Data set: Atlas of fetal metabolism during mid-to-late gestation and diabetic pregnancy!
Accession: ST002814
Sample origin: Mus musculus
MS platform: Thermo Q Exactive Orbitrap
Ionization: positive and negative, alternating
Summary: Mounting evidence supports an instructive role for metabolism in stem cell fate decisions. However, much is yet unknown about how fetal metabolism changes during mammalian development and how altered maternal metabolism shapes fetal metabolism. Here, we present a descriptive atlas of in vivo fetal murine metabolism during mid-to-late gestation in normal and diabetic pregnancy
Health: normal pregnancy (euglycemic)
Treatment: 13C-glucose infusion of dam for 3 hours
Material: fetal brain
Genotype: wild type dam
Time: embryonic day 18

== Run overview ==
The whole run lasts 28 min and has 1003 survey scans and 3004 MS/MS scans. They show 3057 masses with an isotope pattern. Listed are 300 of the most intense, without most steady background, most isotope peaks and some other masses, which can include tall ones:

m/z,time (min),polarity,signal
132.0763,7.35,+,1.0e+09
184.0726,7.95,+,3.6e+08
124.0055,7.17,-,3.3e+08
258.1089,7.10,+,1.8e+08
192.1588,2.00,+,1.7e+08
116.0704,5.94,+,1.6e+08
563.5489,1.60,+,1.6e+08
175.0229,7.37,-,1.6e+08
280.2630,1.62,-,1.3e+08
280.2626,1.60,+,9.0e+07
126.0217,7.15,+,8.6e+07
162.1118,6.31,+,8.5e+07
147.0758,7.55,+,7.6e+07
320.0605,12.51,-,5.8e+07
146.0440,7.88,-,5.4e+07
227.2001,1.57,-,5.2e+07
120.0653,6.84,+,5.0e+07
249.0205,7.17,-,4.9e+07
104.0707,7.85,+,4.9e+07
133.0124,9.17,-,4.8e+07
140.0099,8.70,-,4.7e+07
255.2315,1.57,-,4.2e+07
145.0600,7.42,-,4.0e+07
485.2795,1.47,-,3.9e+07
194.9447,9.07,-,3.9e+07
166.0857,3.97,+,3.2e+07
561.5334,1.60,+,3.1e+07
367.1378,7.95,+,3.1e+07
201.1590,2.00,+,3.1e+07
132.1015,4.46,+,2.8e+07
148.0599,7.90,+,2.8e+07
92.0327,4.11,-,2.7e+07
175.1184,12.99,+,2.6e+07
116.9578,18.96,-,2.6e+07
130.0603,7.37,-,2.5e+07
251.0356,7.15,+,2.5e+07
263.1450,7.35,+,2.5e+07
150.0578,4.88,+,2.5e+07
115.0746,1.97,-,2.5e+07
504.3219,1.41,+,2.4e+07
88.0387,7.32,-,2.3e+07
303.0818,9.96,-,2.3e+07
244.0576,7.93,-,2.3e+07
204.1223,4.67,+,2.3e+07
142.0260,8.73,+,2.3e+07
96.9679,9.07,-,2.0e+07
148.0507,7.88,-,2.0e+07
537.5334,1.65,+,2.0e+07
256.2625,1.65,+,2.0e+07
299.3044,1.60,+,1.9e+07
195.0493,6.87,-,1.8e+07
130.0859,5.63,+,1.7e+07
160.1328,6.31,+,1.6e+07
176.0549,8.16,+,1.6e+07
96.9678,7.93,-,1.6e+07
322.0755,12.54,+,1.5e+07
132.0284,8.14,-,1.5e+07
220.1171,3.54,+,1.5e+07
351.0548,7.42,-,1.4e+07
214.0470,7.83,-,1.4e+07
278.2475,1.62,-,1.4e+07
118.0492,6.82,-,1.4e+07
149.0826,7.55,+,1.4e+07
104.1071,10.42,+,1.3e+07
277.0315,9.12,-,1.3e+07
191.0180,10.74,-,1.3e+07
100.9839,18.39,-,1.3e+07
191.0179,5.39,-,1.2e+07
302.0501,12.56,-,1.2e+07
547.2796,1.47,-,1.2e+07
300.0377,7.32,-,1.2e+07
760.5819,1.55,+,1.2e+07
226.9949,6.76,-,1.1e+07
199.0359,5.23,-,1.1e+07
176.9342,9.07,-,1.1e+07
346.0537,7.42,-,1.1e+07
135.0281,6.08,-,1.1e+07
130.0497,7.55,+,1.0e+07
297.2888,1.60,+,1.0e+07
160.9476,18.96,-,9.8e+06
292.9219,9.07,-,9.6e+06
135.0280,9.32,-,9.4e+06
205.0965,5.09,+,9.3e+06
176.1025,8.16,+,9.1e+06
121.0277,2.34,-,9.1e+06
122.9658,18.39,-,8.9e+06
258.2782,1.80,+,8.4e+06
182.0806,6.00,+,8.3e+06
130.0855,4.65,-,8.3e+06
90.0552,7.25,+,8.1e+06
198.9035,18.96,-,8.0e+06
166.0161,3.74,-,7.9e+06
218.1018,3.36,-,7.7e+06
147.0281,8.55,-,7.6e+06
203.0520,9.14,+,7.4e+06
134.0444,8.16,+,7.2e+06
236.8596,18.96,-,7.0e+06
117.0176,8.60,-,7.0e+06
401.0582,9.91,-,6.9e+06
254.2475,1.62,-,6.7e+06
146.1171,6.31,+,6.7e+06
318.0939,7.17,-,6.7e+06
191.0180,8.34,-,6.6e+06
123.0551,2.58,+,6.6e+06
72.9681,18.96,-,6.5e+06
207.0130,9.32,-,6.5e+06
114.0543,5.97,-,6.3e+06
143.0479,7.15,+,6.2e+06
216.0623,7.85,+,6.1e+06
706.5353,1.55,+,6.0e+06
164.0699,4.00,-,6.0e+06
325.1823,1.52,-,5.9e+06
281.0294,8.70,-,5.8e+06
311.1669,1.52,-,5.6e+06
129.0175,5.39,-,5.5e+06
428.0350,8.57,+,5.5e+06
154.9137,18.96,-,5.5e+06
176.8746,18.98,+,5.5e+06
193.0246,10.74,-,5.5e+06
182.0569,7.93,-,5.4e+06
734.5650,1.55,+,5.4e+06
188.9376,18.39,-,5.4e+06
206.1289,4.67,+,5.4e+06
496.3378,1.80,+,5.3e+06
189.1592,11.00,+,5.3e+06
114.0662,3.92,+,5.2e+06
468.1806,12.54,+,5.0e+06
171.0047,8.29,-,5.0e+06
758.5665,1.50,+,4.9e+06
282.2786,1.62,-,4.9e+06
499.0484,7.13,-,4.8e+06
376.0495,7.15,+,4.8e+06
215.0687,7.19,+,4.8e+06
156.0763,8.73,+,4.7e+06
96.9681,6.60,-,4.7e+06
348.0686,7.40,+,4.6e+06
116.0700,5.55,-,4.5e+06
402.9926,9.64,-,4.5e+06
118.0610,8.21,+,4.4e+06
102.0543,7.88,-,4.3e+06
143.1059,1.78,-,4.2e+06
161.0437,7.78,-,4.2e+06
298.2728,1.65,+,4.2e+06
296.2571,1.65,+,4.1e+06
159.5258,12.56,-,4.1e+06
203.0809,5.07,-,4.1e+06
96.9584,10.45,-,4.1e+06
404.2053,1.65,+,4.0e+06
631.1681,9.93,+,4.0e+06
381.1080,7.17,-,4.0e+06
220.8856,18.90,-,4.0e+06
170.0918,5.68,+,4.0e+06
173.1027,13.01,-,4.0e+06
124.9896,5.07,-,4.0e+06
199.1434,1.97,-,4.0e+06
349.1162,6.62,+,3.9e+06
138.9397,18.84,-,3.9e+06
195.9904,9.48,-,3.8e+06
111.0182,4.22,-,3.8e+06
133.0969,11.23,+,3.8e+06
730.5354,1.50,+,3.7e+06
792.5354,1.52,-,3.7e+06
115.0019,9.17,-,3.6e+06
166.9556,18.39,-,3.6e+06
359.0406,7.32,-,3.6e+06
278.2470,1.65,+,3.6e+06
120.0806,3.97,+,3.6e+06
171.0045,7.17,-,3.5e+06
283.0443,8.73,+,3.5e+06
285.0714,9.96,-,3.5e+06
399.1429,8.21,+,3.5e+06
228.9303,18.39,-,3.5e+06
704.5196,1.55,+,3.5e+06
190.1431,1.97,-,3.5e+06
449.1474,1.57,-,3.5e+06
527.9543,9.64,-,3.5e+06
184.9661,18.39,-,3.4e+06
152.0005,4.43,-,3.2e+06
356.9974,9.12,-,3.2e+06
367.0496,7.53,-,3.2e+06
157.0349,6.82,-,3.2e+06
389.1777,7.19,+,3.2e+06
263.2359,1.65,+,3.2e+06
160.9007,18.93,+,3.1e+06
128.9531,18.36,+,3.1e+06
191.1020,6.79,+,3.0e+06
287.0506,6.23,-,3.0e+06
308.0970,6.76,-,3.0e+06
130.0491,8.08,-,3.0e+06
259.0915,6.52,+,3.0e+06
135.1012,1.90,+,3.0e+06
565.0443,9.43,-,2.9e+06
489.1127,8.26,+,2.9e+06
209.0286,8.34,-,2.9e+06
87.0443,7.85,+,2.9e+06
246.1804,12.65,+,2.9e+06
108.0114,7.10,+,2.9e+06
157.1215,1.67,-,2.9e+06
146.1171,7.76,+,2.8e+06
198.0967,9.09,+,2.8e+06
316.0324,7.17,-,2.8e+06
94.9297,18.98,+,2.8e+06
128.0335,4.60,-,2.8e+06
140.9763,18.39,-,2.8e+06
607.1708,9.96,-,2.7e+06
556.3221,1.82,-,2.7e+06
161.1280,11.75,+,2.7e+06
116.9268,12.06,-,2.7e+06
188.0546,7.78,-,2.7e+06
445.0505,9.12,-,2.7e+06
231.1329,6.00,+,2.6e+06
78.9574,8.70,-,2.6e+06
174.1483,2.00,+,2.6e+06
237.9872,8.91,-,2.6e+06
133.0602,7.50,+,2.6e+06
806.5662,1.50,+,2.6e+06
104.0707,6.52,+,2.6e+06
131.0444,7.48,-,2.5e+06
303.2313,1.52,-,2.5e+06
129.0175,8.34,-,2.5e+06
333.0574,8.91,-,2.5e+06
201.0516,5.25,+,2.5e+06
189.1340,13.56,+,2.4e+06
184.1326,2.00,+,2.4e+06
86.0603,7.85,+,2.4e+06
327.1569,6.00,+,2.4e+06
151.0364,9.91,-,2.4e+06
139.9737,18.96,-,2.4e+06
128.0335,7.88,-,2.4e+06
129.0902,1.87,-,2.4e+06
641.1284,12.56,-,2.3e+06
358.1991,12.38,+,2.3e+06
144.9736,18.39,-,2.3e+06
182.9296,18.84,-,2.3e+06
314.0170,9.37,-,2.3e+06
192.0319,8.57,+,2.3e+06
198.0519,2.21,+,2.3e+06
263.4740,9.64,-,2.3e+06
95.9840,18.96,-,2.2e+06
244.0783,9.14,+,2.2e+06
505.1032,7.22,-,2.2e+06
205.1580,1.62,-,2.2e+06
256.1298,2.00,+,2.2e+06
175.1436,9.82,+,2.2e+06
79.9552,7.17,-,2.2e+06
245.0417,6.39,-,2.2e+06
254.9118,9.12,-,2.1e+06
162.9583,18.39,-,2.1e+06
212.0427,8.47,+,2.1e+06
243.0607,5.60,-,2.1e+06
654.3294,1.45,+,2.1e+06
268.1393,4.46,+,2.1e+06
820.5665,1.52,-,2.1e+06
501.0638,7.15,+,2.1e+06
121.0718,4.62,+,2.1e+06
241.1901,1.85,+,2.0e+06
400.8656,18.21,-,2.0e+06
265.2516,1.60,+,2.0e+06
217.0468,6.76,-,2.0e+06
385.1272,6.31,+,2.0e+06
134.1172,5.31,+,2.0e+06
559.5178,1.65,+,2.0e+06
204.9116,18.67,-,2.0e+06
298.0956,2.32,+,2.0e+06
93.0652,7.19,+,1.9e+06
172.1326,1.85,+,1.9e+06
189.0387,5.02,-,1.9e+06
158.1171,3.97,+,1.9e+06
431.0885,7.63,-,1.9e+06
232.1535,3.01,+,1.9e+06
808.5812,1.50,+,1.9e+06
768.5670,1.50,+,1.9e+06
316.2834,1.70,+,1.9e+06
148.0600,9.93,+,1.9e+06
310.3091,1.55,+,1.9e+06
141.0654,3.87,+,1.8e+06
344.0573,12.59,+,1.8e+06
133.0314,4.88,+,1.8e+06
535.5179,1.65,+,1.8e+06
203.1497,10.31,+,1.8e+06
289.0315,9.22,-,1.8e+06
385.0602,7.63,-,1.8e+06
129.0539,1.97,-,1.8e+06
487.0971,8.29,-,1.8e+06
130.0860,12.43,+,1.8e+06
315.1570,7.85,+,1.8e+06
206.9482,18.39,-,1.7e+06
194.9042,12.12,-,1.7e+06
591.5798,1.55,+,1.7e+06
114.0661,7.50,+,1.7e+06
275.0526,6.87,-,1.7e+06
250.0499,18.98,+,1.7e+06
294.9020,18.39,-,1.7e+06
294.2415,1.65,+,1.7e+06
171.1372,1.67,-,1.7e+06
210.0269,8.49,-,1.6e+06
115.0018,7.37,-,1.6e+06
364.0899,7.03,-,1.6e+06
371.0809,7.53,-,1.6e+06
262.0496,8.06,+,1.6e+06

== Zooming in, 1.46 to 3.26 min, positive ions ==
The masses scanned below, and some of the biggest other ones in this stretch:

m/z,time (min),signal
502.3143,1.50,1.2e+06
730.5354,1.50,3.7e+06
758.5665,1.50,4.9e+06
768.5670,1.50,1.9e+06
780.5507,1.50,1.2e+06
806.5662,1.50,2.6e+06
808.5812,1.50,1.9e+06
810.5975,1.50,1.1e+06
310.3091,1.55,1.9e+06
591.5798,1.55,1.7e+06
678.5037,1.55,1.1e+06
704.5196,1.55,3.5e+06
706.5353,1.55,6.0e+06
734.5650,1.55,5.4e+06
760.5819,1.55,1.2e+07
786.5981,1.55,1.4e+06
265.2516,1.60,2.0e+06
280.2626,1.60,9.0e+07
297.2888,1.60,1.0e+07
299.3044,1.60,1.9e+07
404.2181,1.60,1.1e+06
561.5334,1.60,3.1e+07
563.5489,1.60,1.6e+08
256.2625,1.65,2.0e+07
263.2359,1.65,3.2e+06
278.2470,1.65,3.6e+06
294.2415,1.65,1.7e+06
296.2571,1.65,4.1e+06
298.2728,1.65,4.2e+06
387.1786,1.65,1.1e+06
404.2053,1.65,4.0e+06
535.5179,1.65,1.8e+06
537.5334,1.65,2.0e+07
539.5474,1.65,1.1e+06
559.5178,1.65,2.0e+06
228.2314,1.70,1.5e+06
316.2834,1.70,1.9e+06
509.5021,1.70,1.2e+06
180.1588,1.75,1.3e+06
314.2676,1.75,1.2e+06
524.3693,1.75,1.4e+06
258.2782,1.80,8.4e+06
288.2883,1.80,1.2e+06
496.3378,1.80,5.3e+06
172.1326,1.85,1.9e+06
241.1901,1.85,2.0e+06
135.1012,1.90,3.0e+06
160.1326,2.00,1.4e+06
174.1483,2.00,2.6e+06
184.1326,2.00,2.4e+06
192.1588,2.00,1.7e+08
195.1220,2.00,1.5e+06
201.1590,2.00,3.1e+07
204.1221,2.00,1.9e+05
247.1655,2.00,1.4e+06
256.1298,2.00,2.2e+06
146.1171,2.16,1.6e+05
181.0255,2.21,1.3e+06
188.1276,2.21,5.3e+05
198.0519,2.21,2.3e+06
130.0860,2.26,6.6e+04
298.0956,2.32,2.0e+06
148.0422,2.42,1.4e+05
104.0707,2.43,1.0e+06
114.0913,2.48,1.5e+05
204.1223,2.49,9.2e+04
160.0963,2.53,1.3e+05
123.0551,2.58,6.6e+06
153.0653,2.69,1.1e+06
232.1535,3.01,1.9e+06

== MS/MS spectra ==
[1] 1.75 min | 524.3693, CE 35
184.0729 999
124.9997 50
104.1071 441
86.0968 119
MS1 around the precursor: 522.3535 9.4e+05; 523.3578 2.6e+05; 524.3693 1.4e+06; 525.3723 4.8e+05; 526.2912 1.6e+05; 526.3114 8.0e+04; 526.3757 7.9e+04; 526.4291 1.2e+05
Assigned product ions: 184.0729 C5H15NO4P+, 124.9997 C2H6O4P+, 104.1071 C5H14NO+, 86.0968 C5H12N+. Fragments are those of a lysophosphatidylcholine. Mass fits LPC 18:0, C26H54NO7P, as [M+H]+.

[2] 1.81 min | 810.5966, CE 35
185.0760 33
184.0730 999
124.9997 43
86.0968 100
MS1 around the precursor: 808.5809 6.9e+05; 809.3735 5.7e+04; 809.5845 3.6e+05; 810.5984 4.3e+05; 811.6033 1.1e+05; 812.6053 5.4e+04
Fragment formulas: 184.0730 C5H15NO4P+, 124.9997 C2H6O4P+, 86.0968 C5H12N+. Fragments are those of a phosphatidylcholine. Mass fits PC 38:4, C46H84NO8P, as [M+H]+. Sum composition; the individual chains are not resolved.

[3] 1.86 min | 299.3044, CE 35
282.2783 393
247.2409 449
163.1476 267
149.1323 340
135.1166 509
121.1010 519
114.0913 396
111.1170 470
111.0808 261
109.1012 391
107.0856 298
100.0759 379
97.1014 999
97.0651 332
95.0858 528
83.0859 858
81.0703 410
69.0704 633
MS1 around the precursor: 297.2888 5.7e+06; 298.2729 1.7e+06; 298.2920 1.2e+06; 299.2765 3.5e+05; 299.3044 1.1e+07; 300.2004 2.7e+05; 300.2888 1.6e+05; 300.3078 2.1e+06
Fragment formulas: 97.1014 C7H13+, 83.0859 C6H11+. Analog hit: FA 18:1 amide | [M+H]+ | delta +17.0265 | +H3N. Ion formula C18H39N2O+. Reads as ammonia added, most simply the ammonium adduct of the same compound.

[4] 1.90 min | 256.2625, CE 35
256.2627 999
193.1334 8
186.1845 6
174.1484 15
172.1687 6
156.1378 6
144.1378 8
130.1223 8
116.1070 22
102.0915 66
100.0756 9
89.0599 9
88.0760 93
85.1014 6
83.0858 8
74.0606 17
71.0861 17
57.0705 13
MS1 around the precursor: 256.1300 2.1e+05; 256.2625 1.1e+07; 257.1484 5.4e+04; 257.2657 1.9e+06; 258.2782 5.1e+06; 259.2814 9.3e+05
Assigned product ions: 116.1070 C6H14NO+, 102.0915 C5H12NO+, 88.0760 C4H10NO+, 74.0606 C3H8NO+. Putatively Palmitamide (C16H33NO, [M+H]+): CCCCCCCCCCCCCCCC(N)=O Chain isomers are possible.

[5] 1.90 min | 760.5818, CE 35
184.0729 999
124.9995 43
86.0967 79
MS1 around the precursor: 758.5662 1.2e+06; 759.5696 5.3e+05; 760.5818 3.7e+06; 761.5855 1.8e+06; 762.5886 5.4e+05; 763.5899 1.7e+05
Peaks explained: 184.0729 C5H15NO4P+, 86.0967 C5H12N+. PC 34:1, C42H82NO8P, [M+H]+; phosphatidylcholine by its class-specific fragments. Sum composition; the individual chains are not resolved.

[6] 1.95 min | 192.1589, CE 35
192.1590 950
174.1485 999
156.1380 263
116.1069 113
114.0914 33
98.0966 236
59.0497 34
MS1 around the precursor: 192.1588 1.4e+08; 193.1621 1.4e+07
Putatively Triisopropanolamine (C9H21NO3, [M+H]+): CC(O)CN(CC(C)O)CC(C)O

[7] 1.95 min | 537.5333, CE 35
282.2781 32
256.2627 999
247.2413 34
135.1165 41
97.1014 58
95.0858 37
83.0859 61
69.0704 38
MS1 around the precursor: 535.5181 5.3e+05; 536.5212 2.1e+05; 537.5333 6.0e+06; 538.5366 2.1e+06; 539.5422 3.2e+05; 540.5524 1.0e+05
Assigned ions: 256.2627 C16H34NO+, 97.1014 C7H13+, 83.0859 C6H11+. The ion is C34H69N2O2+. Confidence 0.90. Class: Fatty Acyls.

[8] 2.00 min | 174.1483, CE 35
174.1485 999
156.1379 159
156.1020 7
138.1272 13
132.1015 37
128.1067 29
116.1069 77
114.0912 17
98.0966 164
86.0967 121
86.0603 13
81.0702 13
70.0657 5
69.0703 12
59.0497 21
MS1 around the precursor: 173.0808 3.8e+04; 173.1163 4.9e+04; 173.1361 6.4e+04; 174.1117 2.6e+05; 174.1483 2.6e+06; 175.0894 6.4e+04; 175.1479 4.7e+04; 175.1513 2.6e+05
Elutes with scan 6, and the two masses fit one molecule, C9H21NO3, as [M+H]+ there and [M+H-H2O]+ here. That would make the ion C9H20NO2+.

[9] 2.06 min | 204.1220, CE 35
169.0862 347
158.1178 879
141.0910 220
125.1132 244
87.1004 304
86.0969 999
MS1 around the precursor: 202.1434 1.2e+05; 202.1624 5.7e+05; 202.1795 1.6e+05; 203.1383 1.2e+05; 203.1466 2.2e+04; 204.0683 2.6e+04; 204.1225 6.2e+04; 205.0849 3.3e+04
Assigned product ions: 169.0862 C9H13O3+, 158.1178 C8H16NO2+, 86.0969 C5H12N+. The ion is C9H18NO4+. Confidence 1.00.

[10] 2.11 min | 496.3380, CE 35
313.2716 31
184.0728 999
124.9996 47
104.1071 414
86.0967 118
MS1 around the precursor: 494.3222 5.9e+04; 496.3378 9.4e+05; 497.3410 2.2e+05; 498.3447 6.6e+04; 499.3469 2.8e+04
Assigned product ions: 184.0728 C5H15NO4P+, 104.1071 C5H14NO+, 86.0967 C5H12N+. Fragments are those of a lysophosphatidylcholine. Mass fits LPC 16:0, C24H50NO7P, as [M+H]+. The spectrum gives chain length, not branching or attachment site.

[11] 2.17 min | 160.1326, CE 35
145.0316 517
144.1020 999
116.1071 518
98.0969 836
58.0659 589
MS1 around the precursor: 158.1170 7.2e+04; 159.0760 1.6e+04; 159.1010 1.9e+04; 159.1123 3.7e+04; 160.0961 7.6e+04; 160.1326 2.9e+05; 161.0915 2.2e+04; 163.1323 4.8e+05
Assigned product ions: 144.1020 C7H14NO2+, 98.0969 C6H12N+, 58.0659 C3H8N+. The ion is C8H18NO2+. Confidence 0.97.

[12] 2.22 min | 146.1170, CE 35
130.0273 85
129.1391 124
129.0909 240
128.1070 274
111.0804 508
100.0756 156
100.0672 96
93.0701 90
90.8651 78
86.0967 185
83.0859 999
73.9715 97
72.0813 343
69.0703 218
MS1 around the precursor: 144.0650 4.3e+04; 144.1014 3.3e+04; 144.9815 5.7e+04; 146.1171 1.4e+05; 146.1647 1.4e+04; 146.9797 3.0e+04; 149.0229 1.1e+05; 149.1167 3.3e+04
The ion is C7H16NO2+. Confidence 1.00.

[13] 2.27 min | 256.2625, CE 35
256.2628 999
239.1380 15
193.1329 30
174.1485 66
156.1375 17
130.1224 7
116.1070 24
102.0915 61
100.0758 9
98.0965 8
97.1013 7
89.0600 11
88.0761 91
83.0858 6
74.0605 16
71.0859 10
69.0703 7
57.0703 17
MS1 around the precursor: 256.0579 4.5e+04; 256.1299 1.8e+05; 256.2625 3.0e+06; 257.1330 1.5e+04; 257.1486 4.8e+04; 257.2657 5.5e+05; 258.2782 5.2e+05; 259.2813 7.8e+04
This mass peaks at the same time as that of scan 7, whose fragments include this mass, so it may be a piece broken off in the ion source. From this scan alone: Fragment formulas: 116.1070 C6H14NO+, 102.0915 C5H12NO+, 88.0761 C4H10NO+. Likely Palmitamide, CCCCCCCCCCCCCCCC(N)=O or a close isomer (C16H33NO, [M+H]+). Confidence 0.88. Class: Fatty Acyls.

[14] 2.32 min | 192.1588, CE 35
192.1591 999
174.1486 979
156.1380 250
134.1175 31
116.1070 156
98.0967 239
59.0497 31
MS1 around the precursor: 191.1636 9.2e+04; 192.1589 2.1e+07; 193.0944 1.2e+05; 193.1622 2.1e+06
Peaks explained: 174.1486 C9H20NO2+, 156.1380 C9H18NO+. Triisopropanolamine, C9H21NO3, [M+H]+, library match (level 2). SMILES CC(O)CN(CC(C)O)CC(C)O

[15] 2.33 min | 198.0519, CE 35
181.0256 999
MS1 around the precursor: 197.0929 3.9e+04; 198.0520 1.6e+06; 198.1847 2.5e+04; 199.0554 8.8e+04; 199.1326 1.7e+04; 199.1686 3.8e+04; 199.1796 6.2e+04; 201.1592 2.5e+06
The ion is C5H13NO5P+. Confidence 0.98. Class: Organic phosphoric acids and derivatives.
Chance of each structure for C5H9O5P [M+NH4]+: O=P12OCC(CO)(CO1)CO2 (27%); none of these (73%)

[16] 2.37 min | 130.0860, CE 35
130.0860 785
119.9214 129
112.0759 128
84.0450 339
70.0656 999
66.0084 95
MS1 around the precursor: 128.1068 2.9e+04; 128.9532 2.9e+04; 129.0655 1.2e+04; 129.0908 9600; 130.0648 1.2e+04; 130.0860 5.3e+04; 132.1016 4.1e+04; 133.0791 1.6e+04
Assigned ions: 112.0759 C6H10NO+, 84.0450 C4H6NO+, 70.0656 C4H8N+. Likely formula C6H11NO2 ([M+H]+, ion C6H12NO2+). Confidence 0.81.
Chance of each structure for C6H11NO2 [M+H]+: 2-(1-methylazetidin-2-yl)acetic acid, CN1CCC1CC(=O)O (7%); O=C(O)CC1CCCN1 (5%); 1-(2-hydroxypyrrolidin-1-yl)ethanone, CC(=O)N1CCCC1O (3%); none of these (85%)

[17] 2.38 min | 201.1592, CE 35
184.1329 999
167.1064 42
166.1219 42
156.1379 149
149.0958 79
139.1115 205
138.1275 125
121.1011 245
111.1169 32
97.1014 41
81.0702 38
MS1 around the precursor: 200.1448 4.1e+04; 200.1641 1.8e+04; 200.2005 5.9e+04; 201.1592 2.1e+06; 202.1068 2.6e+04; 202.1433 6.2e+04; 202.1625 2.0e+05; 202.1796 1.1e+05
Peaks explained: 184.1329 C10H18NO2+, 166.1219 C10H16NO+, 156.1379 C9H18NO+, 139.1115 C9H15O+, 138.1275 C9H16N+, 121.1011 C9H13+. [M+H]+ of C10H20N2O2; best candidate, uncertain: decanediamide, NC(=O)CCCCCCCCC(N)=O. Confidence 0.63. Class: Fatty Acyls.
Chance of each structure for C10H20N2O2 [M+H]+: decanediamide, NC(=O)CCCCCCCCC(N)=O (63%); 2-methylnonanediamide, CC(CCCCCCC(N)=O)C(N)=O (3%); none of these (34%)

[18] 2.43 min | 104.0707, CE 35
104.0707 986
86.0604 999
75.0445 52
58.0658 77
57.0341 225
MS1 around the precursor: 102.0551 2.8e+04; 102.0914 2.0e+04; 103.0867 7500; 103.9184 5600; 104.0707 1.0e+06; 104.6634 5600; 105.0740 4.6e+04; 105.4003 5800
Assigned product ions: 86.0604 C4H8NO+, 58.0658 C3H8N+, 57.0341 C3H5O+. Tentatively 3-aminoisobutanoic acid, CC(CN)C(=O)O or a related isomer (C4H9NO2, [M+H]+). Confidence 0.70.
Chance of each structure for C4H9NO2 [M+H]+: 3-aminoisobutanoic acid, CC(CN)C(=O)O (40%); none of these (60%)

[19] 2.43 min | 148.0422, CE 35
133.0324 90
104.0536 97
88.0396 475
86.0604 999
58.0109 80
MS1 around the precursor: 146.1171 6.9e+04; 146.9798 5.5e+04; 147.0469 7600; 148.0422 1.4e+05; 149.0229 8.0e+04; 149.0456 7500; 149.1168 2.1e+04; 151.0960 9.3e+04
Peaks explained: 104.0536 C4H10NS+, 88.0396 C3H6NO2+, 86.0604 C4H8NO+. The ion is C5H10NO2S+. Confidence 0.97.

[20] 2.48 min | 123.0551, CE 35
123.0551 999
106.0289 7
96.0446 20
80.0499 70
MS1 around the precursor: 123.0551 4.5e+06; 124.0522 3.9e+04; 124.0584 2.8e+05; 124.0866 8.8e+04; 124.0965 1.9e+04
Fragment formulas: 106.0289 C6H4NO+, 96.0446 C5H6NO+, 80.0499 C5H6N+. Likely Nicotinamide, NC(=O)c1cccnc1 (C6H6N2O, [M+H]+). Confidence 0.89.
Chance of each structure for C6H6N2O [M+H]+: Nicotinamide, NC(=O)c1cccnc1 (89%); Isonicotinamide, NC(=O)c1ccncc1 (3%); none of these (8%)

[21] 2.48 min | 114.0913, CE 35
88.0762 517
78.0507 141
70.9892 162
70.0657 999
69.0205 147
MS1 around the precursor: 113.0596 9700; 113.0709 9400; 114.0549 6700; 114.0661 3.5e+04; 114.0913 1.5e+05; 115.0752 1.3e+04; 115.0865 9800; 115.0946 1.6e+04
Assigned product ions: 88.0762 C4H10NO+, 70.0657 C4H8N+. Likely formula C6H11NO ([M+H]+, ion C6H12NO+). Confidence 0.72.
Chance of each structure for C6H11NO [M+H]+: 2,4,5-trimethyl-2,5-dihydro-1,3-oxazole, CC1=NC(C)OC1C (16%); none of these (84%)

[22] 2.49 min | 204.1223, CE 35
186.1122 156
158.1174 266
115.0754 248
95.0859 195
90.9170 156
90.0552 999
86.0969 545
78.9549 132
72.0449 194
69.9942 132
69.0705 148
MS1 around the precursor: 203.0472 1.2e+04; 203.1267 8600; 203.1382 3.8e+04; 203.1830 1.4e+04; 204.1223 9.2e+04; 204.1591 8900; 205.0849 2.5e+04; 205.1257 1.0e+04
Assigned product ions: 158.1174 C8H16NO2+, 115.0754 C6H11O2+, 95.0859 C7H11+, 90.0552 C3H8NO2+, 86.0969 C5H12N+, 72.0449 C3H6NO+. The ion is C9H18NO4+. Confidence 0.99.

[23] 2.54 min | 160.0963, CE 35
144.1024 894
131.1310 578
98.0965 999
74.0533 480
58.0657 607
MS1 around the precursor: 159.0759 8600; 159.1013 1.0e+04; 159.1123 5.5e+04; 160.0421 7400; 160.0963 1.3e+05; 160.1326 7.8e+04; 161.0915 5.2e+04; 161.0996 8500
Assigned ions: 98.0965 C6H12N+, 58.0657 C3H8N+. The ion is C7H14NO3+.

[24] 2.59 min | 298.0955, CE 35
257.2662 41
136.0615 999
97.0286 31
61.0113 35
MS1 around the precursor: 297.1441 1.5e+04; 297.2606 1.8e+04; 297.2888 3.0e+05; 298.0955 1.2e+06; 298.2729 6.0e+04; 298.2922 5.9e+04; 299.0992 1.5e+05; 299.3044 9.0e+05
Diagnostic: 136.0615 protonated adenine. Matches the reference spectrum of 5'-methylthioadenosine. Formula C11H15N5O3S, ion [M+H]+, structure CSCC1OC(n2cnc3c(N)ncnc32)C(O)C1O. Regioisomers cannot be ruled out by MS2.

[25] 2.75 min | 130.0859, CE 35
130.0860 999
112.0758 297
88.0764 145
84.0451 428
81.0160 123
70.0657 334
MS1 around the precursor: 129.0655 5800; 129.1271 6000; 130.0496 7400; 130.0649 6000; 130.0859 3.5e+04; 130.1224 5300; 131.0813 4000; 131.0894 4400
Fragment formulas: 112.0758 C6H10NO+, 88.0764 C4H10NO+, 84.0451 C4H6NO+, 70.0657 C4H8N+. The ion is C6H12NO2+. Confidence 1.00.

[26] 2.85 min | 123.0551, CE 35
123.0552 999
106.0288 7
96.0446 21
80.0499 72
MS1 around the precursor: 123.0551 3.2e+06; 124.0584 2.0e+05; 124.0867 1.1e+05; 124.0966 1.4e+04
Assigned ions: 106.0288 C6H4NO+, 96.0446 C5H6NO+, 80.0499 C5H6N+. Likely Nicotinamide, NC(=O)c1cccnc1 (C6H6N2O, [M+H]+). Confidence 0.90. Class: Pyridines and derivatives.
Chance of each structure for C6H6N2O [M+H]+: Nicotinamide, NC(=O)c1cccnc1 (90%); Isonicotinamide, NC(=O)c1ccncc1 (3%); none of these (7%)

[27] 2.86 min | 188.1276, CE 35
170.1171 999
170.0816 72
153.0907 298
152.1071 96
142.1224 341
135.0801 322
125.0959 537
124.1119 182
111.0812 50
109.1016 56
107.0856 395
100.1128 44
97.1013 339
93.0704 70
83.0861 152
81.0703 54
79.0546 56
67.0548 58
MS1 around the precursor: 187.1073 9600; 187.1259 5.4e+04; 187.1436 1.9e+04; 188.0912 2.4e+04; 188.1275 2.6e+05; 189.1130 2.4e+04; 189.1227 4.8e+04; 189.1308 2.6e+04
Assigned product ions: 170.1171 C9H16NO2+, 142.1224 C8H16NO+, 125.0959 C8H13O+, 107.0856 C8H11+. [M+H]+ of C9H17NO3; best candidate, uncertain: 9-amino-9-oxononanoic acid, NC(=O)CCCCCCCC(=O)O. Confidence 0.53. Class: Fatty Acyls.
Chance of each structure for C9H17NO3 [M+H]+: 9-amino-9-oxononanoic acid, NC(=O)CCCCCCCC(=O)O (53%); 8-amino-7-oxononanoic acid, CC(N)C(=O)CCCCCC(=O)O (7%); 8-amino-2-methyl-8-oxooctanoic acid, CC(CCCCCC(N)=O)C(=O)O (5%); none of these (35%)

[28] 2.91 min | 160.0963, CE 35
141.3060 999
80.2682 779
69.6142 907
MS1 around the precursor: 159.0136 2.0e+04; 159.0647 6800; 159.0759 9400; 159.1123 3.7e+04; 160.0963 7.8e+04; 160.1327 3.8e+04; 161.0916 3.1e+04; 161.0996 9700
Ion formula probably C7H14NO3+. A better scan would help confirm this. Some main peaks are unassigned, so the spectrum may be mixed.

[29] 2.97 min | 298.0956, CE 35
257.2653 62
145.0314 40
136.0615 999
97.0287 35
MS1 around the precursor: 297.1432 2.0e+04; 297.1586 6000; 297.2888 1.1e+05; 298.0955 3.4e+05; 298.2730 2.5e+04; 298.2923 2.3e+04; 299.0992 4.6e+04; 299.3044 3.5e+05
Assigned product ions: 145.0314 C6H9O2S+, 136.0615 C5H6N5+. [M+H]+, C11H15N5O3S, CSCC1OC(n2cnc3c(N)ncnc32)C(O)C1O, 5'-methylthioadenosine [level 2] No standard was run, so an isomer is possible.

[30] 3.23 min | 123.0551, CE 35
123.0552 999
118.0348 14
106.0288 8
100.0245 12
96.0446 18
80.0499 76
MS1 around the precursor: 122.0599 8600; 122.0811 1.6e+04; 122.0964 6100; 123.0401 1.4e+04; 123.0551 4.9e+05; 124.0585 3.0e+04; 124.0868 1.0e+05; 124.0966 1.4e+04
Fragment formulas: 106.0288 C6H4NO+, 96.0446 C5H6NO+, 80.0499 C5H6N+. C6H6N2O, seen as [M+H]+; assigned to Nicotinamide, NC(=O)c1cccnc1. Confidence 0.90.
Chance of each structure for C6H6N2O [M+H]+: Nicotinamide, NC(=O)c1cccnc1 (90%); Isonicotinamide, NC(=O)c1ccncc1 (4%); none of these (6%)

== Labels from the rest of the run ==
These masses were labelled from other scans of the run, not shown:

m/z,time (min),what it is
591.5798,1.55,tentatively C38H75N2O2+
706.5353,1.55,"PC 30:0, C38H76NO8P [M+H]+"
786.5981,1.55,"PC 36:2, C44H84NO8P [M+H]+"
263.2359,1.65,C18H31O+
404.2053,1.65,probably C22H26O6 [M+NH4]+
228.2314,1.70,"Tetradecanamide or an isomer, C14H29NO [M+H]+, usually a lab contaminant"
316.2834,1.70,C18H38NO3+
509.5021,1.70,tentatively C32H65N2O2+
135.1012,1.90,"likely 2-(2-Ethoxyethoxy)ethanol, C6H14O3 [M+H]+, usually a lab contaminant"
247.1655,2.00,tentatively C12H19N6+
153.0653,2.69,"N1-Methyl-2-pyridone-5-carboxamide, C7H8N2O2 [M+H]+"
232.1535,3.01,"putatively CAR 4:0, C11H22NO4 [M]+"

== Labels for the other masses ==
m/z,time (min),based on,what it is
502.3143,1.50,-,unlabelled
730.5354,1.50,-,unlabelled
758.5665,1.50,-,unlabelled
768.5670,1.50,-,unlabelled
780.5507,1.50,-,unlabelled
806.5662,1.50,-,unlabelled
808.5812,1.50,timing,probably [M+Na]+ of the molecule that gives 786.5981 (PC 36:2)
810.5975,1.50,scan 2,"PC 38:4, C46H84NO8P [M+H]+"
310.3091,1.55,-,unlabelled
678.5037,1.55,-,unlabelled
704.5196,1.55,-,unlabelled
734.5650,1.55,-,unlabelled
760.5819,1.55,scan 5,"PC 34:1, C42H82NO8P [M+H]+"
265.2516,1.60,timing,probably [M+H-NH3]+ of the molecule that gives 299.3044 (C18H35NO)
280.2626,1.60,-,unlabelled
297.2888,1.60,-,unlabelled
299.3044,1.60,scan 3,"C18H39N2O+, which with 563.5489 and 265.2516 fits [M+NH4]+ of C18H35NO"
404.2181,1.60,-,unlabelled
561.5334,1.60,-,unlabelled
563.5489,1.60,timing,probably [2M+H]+ of the molecule that gives 299.3044 (C18H35NO)
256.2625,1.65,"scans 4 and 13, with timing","putatively Palmitamide or an isomer, C16H33NO [M+H]+, usually a lab contaminant, though it may just be an in-source fragment of the molecule that gives 537.5334 (C34H69N2O2+)"
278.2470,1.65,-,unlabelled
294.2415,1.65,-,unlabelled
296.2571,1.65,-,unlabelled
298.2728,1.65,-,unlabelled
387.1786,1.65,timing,probably [M+H]+ of the molecule that gives 404.2053 (C22H26O6)
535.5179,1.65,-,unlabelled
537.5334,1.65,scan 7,C34H69N2O2+
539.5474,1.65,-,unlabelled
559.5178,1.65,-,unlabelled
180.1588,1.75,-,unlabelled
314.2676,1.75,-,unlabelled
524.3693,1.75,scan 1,"LPC 18:0, C26H54NO7P [M+H]+"
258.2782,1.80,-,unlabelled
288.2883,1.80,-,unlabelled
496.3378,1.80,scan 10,"LPC 16:0, C24H50NO7P [M+H]+"
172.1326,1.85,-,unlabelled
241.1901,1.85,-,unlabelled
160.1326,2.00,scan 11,C8H18NO2+
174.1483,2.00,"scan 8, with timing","probably [M+H-H2O]+ of the molecule that gives 192.1588 (putatively Triisopropanolamine), usually a lab contaminant"
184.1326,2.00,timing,probably [M+H-NH3]+ of the molecule that gives 201.1590 (tentatively decanediamide)
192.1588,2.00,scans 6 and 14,"putatively Triisopropanolamine, C9H21NO3 [M+H]+, usually a lab contaminant"
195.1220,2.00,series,"probably a PEG-type polymer or detergent, in a series 44.026 Da apart in neutral mass"
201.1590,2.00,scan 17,"tentatively decanediamide, C10H20N2O2 [M+H]+"
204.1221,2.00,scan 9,C9H18NO4+
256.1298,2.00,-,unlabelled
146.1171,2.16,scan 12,C7H16NO2+
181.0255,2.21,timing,probably an in-source fragment of the molecule that gives 198.0519 (C5H13NO5P+)
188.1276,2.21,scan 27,"tentatively 9-amino-9-oxononanoic acid, C9H17NO3 [M+H]+"
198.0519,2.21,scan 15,C5H13NO5P+
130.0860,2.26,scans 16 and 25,probably C6H11NO2 [M+H]+
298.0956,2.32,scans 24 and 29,"putatively 5'-methylthioadenosine, C11H15N5O3S [M+H]+"
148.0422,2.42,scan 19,C5H10NO2S+
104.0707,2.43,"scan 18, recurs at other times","tentatively 3-aminoisobutanoic acid or an isomer, C4H9NO2 [M+H]+ (perhaps background, or a peak's tail)"
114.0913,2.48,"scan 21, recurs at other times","probably C6H11NO [M+H]+ (perhaps background, or a peak's tail)"
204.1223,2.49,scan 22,C9H18NO4+
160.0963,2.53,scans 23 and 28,probably C7H14NO3+
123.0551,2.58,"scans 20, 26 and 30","likely Nicotinamide, C6H6N2O [M+H]+"

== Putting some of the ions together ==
- At 1.55 min, 2 masses probably come from one molecule, PC 36:2 (C44H84NO8P): 786.5981 [M+H]+ and 808.5812 [M+Na]+.
- At 1.60 min, 3 masses probably come from one molecule, C18H35NO: 299.3044 [M+NH4]+, 563.5489 [2M+H]+ and 265.2516 [M+H-NH3]+.
- At 1.65 min, 2 masses probably come from one molecule, C22H26O6: 404.2053 [M+NH4]+ and 387.1786 [M+H]+.
- At 2.00 min, 2 masses probably come from one molecule, putatively Triisopropanolamine (C9H21NO3), usually a lab contaminant: 192.1588 [M+H]+ and 174.1483 [M+H-H2O]+.
- At 2.00 min, 2 masses probably come from one molecule, tentatively decanediamide (C10H20N2O2): 201.1590 [M+H]+ and 184.1326 [M+H-NH3]+.